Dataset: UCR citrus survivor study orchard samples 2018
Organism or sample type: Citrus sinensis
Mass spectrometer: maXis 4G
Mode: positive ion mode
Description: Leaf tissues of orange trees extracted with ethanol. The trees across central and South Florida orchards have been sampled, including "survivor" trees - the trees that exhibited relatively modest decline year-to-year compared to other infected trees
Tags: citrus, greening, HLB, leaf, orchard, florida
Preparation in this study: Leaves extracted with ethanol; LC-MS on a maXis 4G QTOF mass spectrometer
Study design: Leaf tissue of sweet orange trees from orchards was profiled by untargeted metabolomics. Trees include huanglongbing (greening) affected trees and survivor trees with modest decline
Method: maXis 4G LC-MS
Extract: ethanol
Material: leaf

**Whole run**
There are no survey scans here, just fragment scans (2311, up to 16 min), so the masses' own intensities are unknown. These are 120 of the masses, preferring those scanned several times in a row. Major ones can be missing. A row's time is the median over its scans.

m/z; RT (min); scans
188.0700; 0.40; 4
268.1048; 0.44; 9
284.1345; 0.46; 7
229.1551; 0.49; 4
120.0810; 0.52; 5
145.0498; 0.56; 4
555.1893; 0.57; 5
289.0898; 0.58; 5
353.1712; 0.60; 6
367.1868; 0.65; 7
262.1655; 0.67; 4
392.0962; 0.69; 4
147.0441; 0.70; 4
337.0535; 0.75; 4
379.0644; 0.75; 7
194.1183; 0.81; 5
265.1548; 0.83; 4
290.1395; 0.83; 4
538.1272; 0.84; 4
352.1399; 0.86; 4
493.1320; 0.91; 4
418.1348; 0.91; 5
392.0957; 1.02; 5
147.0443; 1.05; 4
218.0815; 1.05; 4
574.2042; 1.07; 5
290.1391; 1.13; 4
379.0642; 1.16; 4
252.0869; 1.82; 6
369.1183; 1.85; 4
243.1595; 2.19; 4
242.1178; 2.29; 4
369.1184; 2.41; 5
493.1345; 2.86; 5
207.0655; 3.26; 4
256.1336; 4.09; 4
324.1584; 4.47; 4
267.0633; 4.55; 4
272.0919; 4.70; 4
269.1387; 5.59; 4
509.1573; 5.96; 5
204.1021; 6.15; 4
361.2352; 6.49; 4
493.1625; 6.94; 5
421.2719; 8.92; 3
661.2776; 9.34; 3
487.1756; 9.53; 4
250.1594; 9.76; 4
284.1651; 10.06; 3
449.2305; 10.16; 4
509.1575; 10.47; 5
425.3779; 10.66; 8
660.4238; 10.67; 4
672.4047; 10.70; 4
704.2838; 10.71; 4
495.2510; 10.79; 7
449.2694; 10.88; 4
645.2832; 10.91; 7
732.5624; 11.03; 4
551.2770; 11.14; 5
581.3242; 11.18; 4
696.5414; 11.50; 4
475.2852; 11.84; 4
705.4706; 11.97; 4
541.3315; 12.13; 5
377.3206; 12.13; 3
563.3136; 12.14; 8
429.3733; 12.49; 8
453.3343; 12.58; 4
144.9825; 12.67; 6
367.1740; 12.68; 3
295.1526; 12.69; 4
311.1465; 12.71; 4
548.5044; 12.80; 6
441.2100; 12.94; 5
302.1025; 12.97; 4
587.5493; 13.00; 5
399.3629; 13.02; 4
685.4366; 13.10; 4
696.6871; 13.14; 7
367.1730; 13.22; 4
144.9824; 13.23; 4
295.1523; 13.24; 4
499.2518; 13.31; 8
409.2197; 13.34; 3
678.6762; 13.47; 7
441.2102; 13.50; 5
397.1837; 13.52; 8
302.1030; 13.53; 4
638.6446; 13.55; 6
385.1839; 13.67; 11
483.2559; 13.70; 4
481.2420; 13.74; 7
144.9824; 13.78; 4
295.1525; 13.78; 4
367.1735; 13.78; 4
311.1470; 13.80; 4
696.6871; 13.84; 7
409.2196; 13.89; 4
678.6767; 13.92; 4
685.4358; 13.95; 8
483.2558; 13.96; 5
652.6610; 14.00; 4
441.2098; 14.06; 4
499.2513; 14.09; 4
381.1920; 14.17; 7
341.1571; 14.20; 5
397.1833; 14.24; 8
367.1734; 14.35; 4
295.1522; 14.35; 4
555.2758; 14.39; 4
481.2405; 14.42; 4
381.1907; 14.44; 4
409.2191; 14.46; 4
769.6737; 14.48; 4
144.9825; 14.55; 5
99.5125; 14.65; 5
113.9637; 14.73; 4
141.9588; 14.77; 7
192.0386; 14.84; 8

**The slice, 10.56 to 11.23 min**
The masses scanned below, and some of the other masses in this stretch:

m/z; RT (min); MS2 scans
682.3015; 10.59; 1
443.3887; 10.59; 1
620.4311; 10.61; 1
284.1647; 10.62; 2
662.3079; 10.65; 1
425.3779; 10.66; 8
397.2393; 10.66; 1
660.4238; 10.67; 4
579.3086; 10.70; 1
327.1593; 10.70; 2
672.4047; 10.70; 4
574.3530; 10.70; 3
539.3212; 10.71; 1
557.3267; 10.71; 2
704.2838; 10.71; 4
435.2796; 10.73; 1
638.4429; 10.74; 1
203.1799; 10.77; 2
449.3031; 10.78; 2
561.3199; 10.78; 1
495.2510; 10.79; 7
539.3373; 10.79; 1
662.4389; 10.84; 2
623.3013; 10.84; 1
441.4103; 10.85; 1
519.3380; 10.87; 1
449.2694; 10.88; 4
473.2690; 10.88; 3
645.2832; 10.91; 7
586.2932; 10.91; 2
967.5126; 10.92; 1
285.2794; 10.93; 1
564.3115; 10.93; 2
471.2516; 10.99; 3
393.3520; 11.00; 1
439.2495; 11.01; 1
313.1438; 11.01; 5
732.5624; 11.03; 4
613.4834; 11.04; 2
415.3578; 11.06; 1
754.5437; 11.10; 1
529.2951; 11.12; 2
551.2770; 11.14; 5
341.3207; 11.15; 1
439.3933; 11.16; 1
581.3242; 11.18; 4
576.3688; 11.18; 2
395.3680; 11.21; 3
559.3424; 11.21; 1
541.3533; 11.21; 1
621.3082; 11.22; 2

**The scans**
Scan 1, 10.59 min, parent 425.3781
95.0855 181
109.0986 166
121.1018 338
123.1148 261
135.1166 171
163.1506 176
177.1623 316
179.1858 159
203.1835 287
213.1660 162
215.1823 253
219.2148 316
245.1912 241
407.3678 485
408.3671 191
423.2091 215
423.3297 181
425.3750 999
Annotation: Precursor loses H2O to 407.3678. By mass alone: 135.1166 C10H15+, 121.1018 C9H13+, 95.0855 C7H11+. No formula scored well. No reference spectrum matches.

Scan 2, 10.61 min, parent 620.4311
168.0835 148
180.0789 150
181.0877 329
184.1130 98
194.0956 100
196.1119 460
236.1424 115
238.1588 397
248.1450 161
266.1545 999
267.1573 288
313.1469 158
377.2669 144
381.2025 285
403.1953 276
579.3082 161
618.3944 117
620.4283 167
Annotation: No formula scored well. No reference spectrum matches.

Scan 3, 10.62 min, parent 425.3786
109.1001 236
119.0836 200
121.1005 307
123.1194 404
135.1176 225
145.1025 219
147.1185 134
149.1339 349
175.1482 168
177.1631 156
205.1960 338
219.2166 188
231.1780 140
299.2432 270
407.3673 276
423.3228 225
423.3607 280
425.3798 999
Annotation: Composition C30H49O+; not identified further.

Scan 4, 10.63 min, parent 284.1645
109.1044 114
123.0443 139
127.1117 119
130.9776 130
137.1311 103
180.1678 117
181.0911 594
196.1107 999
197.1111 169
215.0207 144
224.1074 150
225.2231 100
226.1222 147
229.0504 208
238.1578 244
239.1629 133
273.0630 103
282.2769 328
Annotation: Tentative composition C18H22NO2+.

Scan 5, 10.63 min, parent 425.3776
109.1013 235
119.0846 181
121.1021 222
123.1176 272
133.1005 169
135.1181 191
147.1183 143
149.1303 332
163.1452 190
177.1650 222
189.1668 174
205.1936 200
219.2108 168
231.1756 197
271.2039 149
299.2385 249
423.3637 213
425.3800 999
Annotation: Composition C30H49O+; not identified further. This scan alone may not settle the call.

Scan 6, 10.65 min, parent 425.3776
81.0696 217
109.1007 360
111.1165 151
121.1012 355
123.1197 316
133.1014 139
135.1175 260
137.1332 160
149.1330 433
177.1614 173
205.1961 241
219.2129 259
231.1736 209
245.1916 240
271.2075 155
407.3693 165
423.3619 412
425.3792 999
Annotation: Composition C30H49O+; not identified further. This scan alone may not settle the call. Estimated probability 0.98.
Peaks:
m/z 81.0696 C6H9+
m/z 109.1007 C8H13+
m/z 111.1165 C8H15+
m/z 121.1012 C9H13+
m/z 133.1014 C10H13+
m/z 135.1175 C10H15+
m/z 137.1332 C10H17+
m/z 149.1330 C11H17+
m/z 205.1961 C15H25+
m/z 231.1736 C16H23O+ (loss of C14H26)
m/z 425.3792 precursor
Ranked candidates:
0.19 Betulin, C=C(C)C1CCC2(CO)CCC3(C)C(CCC4C5(C)CCC(O)C(C)(C)C5CCC43C)C12 as [M+H-H2O]+
0.08 Lupenone, C=C(C)C1CCC2(C)CCC3(C)C(CCC4C5(C)CCC(=O)C(C)(C)C5CCC43C)C12 as [M+H]+
0.06 Dipterocarpol, CC(C)=CCCC(C)(O)C1CCC2(C)C1CCC1C3(C)CCC(=O)C(C)(C)C3CCC12C as [M+H-H2O]+
0.67 other

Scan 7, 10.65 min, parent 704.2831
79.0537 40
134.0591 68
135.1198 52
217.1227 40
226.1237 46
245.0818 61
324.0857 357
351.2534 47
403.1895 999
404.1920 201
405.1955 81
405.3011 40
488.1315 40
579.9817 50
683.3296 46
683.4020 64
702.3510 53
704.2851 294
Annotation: Likely formula C40H43NO9 ([M+Na]+, ion C40H43NNaO9+). Another ion of the same compound would help confirm this. Estimated probability 0.87.
Peaks:
m/z 226.1237 C15H16NO+
m/z 245.0818 C14H13O4+
m/z 324.0857 C16H15NNaO5+
m/z 704.2851 precursor

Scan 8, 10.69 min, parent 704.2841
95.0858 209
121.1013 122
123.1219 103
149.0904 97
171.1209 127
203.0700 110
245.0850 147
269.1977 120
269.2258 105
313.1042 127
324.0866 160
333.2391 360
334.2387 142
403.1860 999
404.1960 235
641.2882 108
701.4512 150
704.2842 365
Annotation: Tentative composition C40H43NNaO9+. Another ion of the same compound would help confirm this.

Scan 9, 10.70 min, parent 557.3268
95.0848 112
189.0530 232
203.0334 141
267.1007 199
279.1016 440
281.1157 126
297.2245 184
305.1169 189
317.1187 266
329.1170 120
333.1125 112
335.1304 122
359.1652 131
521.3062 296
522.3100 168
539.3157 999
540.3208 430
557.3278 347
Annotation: Precursor loses H2O to 539.3157, 2 H2O to 521.3062. No formula scored well. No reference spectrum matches.

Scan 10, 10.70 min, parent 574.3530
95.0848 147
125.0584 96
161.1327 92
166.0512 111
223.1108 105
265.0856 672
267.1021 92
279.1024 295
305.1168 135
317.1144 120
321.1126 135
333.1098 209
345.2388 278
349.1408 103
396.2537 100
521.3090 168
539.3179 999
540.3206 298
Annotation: By mass alone: 161.1327 C12H17+. No formula scored well. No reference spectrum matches.

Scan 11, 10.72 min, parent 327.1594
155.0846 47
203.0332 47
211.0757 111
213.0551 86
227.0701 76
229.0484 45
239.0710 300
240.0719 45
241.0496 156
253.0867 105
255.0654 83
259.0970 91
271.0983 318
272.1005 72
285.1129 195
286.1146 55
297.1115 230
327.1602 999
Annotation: Likely formula C20H22O4 ([M+H]+, ion C20H23O4+). Estimated probability 0.99.
Peaks:
m/z 203.0332 C11H7O4+ (loss of C9H16)
m/z 211.0757 C14H11O2+ (loss of C6H12O2)
m/z 213.0551 C13H9O3+ (loss of C7H14O)
m/z 227.0701 C14H11O3+ (loss of C6H12O)
m/z 239.0710 C15H11O3+ (loss of C5H12O)
m/z 241.0496 C14H9O4+ (loss of C6H14)
m/z 253.0867 C16H13O3+ (loss of C4H10O)
m/z 255.0654 C15H11O4+ (loss of C5H12)
m/z 259.0970 C15H15O4+ (loss of C5H8)
m/z 285.1129 C17H17O4+ (loss of C3H6)
m/z 297.1115 C18H17O4+ (loss of C2H6)
m/z 327.1602 precursor
Ranked candidates for C20H22O4 [M+H]+:
0.29 Dentatin, C=CC(C)(C)c1c2c(c(OC)c3ccc(=O)oc13)C=CC(C)(C)O2
0.17 C=CC(C)(C)c1c(OC)c2c(c3ccc(=O)oc13)OC(C)(C)C=C2
0.54 other

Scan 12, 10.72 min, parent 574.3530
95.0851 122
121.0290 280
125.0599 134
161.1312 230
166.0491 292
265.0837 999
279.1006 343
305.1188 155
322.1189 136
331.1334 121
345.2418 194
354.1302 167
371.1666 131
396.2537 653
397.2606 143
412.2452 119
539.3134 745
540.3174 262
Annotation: By mass alone: 125.0599 C7H9O2+, 95.0851 C7H11+. No formula scored well. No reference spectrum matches.

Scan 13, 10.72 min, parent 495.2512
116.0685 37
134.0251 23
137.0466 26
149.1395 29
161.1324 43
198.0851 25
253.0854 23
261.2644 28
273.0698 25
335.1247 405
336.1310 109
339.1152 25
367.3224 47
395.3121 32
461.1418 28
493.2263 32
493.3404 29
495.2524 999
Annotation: By mass alone: 161.1324 C12H17+, 149.1395 C5H17N4O+. No formula scored well. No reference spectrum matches.

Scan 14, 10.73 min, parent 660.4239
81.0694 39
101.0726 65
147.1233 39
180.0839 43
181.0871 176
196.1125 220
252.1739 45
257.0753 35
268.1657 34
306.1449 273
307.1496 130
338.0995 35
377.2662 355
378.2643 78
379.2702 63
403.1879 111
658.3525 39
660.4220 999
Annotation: No formula scored well. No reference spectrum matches.

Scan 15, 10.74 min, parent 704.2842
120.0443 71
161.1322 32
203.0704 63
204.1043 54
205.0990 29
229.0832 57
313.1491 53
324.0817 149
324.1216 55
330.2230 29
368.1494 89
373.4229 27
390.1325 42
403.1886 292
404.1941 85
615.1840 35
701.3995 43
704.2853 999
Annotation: Likely formula C40H43NO9 ([M+Na]+, ion C40H43NNaO9+). Another ion of the same compound would help confirm this. Estimated probability 0.75.
Peaks:
m/z 120.0443 C7H6NO+
m/z 161.1322 C12H17+
m/z 203.0704 C12H11O3+
m/z 229.0832 C12H14NaO3+
m/z 313.1491 C12H25O9+
m/z 324.1216 C17H19NNaO4+
m/z 330.2230 C24H28N+
m/z 368.1494 C21H22NO5+
m/z 390.1325 C21H21NNaO5+
m/z 403.1886 C24H28NaO4+
m/z 704.2853 precursor

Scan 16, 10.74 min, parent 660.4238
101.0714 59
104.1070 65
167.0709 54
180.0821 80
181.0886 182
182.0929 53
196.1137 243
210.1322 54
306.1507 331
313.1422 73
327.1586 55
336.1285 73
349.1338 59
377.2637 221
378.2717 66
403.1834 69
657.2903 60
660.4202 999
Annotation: By mass alone: 167.0709 C9H11O3+, 104.1070 C5H14NO+, 101.0714 C4H9N2O+. No formula scored well. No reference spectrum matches.

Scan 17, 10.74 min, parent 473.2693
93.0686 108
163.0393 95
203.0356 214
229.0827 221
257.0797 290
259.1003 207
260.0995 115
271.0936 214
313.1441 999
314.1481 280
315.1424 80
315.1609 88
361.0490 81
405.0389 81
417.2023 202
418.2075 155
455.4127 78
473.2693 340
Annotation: Tentative composition C31H37O4+.

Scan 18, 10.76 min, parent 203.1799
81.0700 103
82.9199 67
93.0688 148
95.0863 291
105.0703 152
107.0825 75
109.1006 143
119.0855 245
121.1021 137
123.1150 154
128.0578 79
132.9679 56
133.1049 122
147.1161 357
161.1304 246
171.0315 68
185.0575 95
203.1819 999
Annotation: Precursor loses C4H8 to 147.1161. By mass alone: 119.0855 C9H11+, 105.0703 C8H9+, 81.0700 C6H9+. No formula scored well. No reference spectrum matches.

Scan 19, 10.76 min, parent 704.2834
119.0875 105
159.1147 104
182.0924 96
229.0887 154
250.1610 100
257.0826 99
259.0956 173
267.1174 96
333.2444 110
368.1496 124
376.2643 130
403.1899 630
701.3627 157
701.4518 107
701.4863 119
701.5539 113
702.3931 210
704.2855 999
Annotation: Tentative composition C40H43NNaO9+. Another ion of the same compound would help confirm this. Estimated probability 0.61.
Peaks:
m/z 229.0887 C17H11N+•
m/z 267.1174 C21H15+
m/z 333.2444 C24H31N+•
m/z 368.1496 C21H22NO5+
m/z 376.2643 C26H34NO+
m/z 403.1899 C26H27O4+
m/z 704.2855 precursor

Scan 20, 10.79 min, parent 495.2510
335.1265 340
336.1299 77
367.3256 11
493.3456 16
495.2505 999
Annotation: Formula candidates: C23H40N2NaO6S+, score 0.12. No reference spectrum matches.

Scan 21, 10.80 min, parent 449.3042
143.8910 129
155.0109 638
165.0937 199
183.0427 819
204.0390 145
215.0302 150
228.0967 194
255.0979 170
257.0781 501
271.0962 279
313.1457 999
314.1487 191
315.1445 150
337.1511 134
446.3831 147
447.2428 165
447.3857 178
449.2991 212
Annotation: No formula scored well. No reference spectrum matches.

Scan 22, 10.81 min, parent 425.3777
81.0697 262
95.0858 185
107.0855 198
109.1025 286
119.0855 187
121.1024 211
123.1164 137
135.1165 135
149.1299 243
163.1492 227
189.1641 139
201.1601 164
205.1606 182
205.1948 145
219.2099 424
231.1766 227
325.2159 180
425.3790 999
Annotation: Composition C30H49O+; not identified further.

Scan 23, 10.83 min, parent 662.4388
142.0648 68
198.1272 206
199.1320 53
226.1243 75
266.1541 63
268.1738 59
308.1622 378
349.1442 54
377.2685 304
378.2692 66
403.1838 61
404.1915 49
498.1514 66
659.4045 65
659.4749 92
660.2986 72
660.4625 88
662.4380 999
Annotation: By mass alone: 142.0648 C10H8N+. No formula scored well. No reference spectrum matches.

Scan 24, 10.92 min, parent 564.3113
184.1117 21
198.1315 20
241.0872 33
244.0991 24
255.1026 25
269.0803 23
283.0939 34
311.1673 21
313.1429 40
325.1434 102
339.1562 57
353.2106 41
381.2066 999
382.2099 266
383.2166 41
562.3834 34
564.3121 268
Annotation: Formula candidates: C29H46N3O6S+, score 0.24. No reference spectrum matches.

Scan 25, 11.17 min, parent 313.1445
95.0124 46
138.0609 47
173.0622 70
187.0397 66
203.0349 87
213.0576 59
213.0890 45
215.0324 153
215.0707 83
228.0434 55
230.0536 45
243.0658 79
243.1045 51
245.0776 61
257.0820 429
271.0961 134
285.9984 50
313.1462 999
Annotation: Precursor loses C4H8 to 257.0820. By mass alone: 95.0124 C5H3O2+. No formula scored well. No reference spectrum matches.

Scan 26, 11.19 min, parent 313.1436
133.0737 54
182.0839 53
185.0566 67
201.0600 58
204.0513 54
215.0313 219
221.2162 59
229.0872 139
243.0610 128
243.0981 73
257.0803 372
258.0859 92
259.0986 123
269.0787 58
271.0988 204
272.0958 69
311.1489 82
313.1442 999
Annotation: Likely formula C19H20O4 ([M+H]+, ion C19H21O4+).

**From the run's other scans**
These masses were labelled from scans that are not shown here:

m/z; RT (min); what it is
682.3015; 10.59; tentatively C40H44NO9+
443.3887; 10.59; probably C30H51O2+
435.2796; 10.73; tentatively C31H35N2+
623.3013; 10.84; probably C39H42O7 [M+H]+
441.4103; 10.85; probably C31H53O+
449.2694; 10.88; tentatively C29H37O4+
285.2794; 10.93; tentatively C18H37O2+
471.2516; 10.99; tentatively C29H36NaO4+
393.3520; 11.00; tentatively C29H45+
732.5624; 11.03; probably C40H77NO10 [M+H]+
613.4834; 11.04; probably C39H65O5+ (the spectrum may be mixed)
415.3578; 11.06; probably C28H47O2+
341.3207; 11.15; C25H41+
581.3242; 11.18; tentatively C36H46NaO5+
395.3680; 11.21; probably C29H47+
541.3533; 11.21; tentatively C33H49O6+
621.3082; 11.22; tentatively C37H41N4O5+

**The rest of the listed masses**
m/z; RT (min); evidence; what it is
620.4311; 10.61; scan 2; unknown
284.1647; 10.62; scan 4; tentatively C18H22NO2+
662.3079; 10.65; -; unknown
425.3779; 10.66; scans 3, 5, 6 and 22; probably C30H49O+
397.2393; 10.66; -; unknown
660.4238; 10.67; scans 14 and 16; unknown
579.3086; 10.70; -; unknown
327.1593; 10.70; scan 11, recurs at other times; probably C20H22O4 [M+H]+ (perhaps background, or a peak's tail)
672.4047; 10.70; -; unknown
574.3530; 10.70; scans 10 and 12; unknown
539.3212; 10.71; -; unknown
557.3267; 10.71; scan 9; unknown
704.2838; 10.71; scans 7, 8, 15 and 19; probably C40H43NO9 [M+Na]+
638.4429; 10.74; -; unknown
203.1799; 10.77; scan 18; unknown
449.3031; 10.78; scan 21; unknown
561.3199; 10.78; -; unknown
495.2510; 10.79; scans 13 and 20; unknown
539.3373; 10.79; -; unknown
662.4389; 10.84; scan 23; unknown
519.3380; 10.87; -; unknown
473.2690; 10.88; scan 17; tentatively C31H37O4+
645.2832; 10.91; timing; probably [M+Na]+ of the molecule that gives 623.3013 (C39H42O7)
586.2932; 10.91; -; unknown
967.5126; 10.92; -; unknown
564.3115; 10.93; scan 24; unknown
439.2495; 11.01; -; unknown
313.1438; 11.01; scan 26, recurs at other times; probably C19H20O4 [M+H]+ (perhaps background, or a peak's tail)
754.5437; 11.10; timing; probably [M+Na]+ of the molecule that gives 732.5624 (C40H77NO10)
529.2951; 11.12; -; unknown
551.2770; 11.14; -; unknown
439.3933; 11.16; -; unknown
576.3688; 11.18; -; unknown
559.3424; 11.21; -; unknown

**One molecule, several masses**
- At 10.84 min, 2 masses probably come from one molecule, C39H42O7: 623.3013 [M+H]+ and 645.2832 [M+Na]+.
- At 11.03 min, 2 masses probably come from one molecule, C40H77NO10: 732.5624 [M+H]+ and 754.5437 [M+Na]+.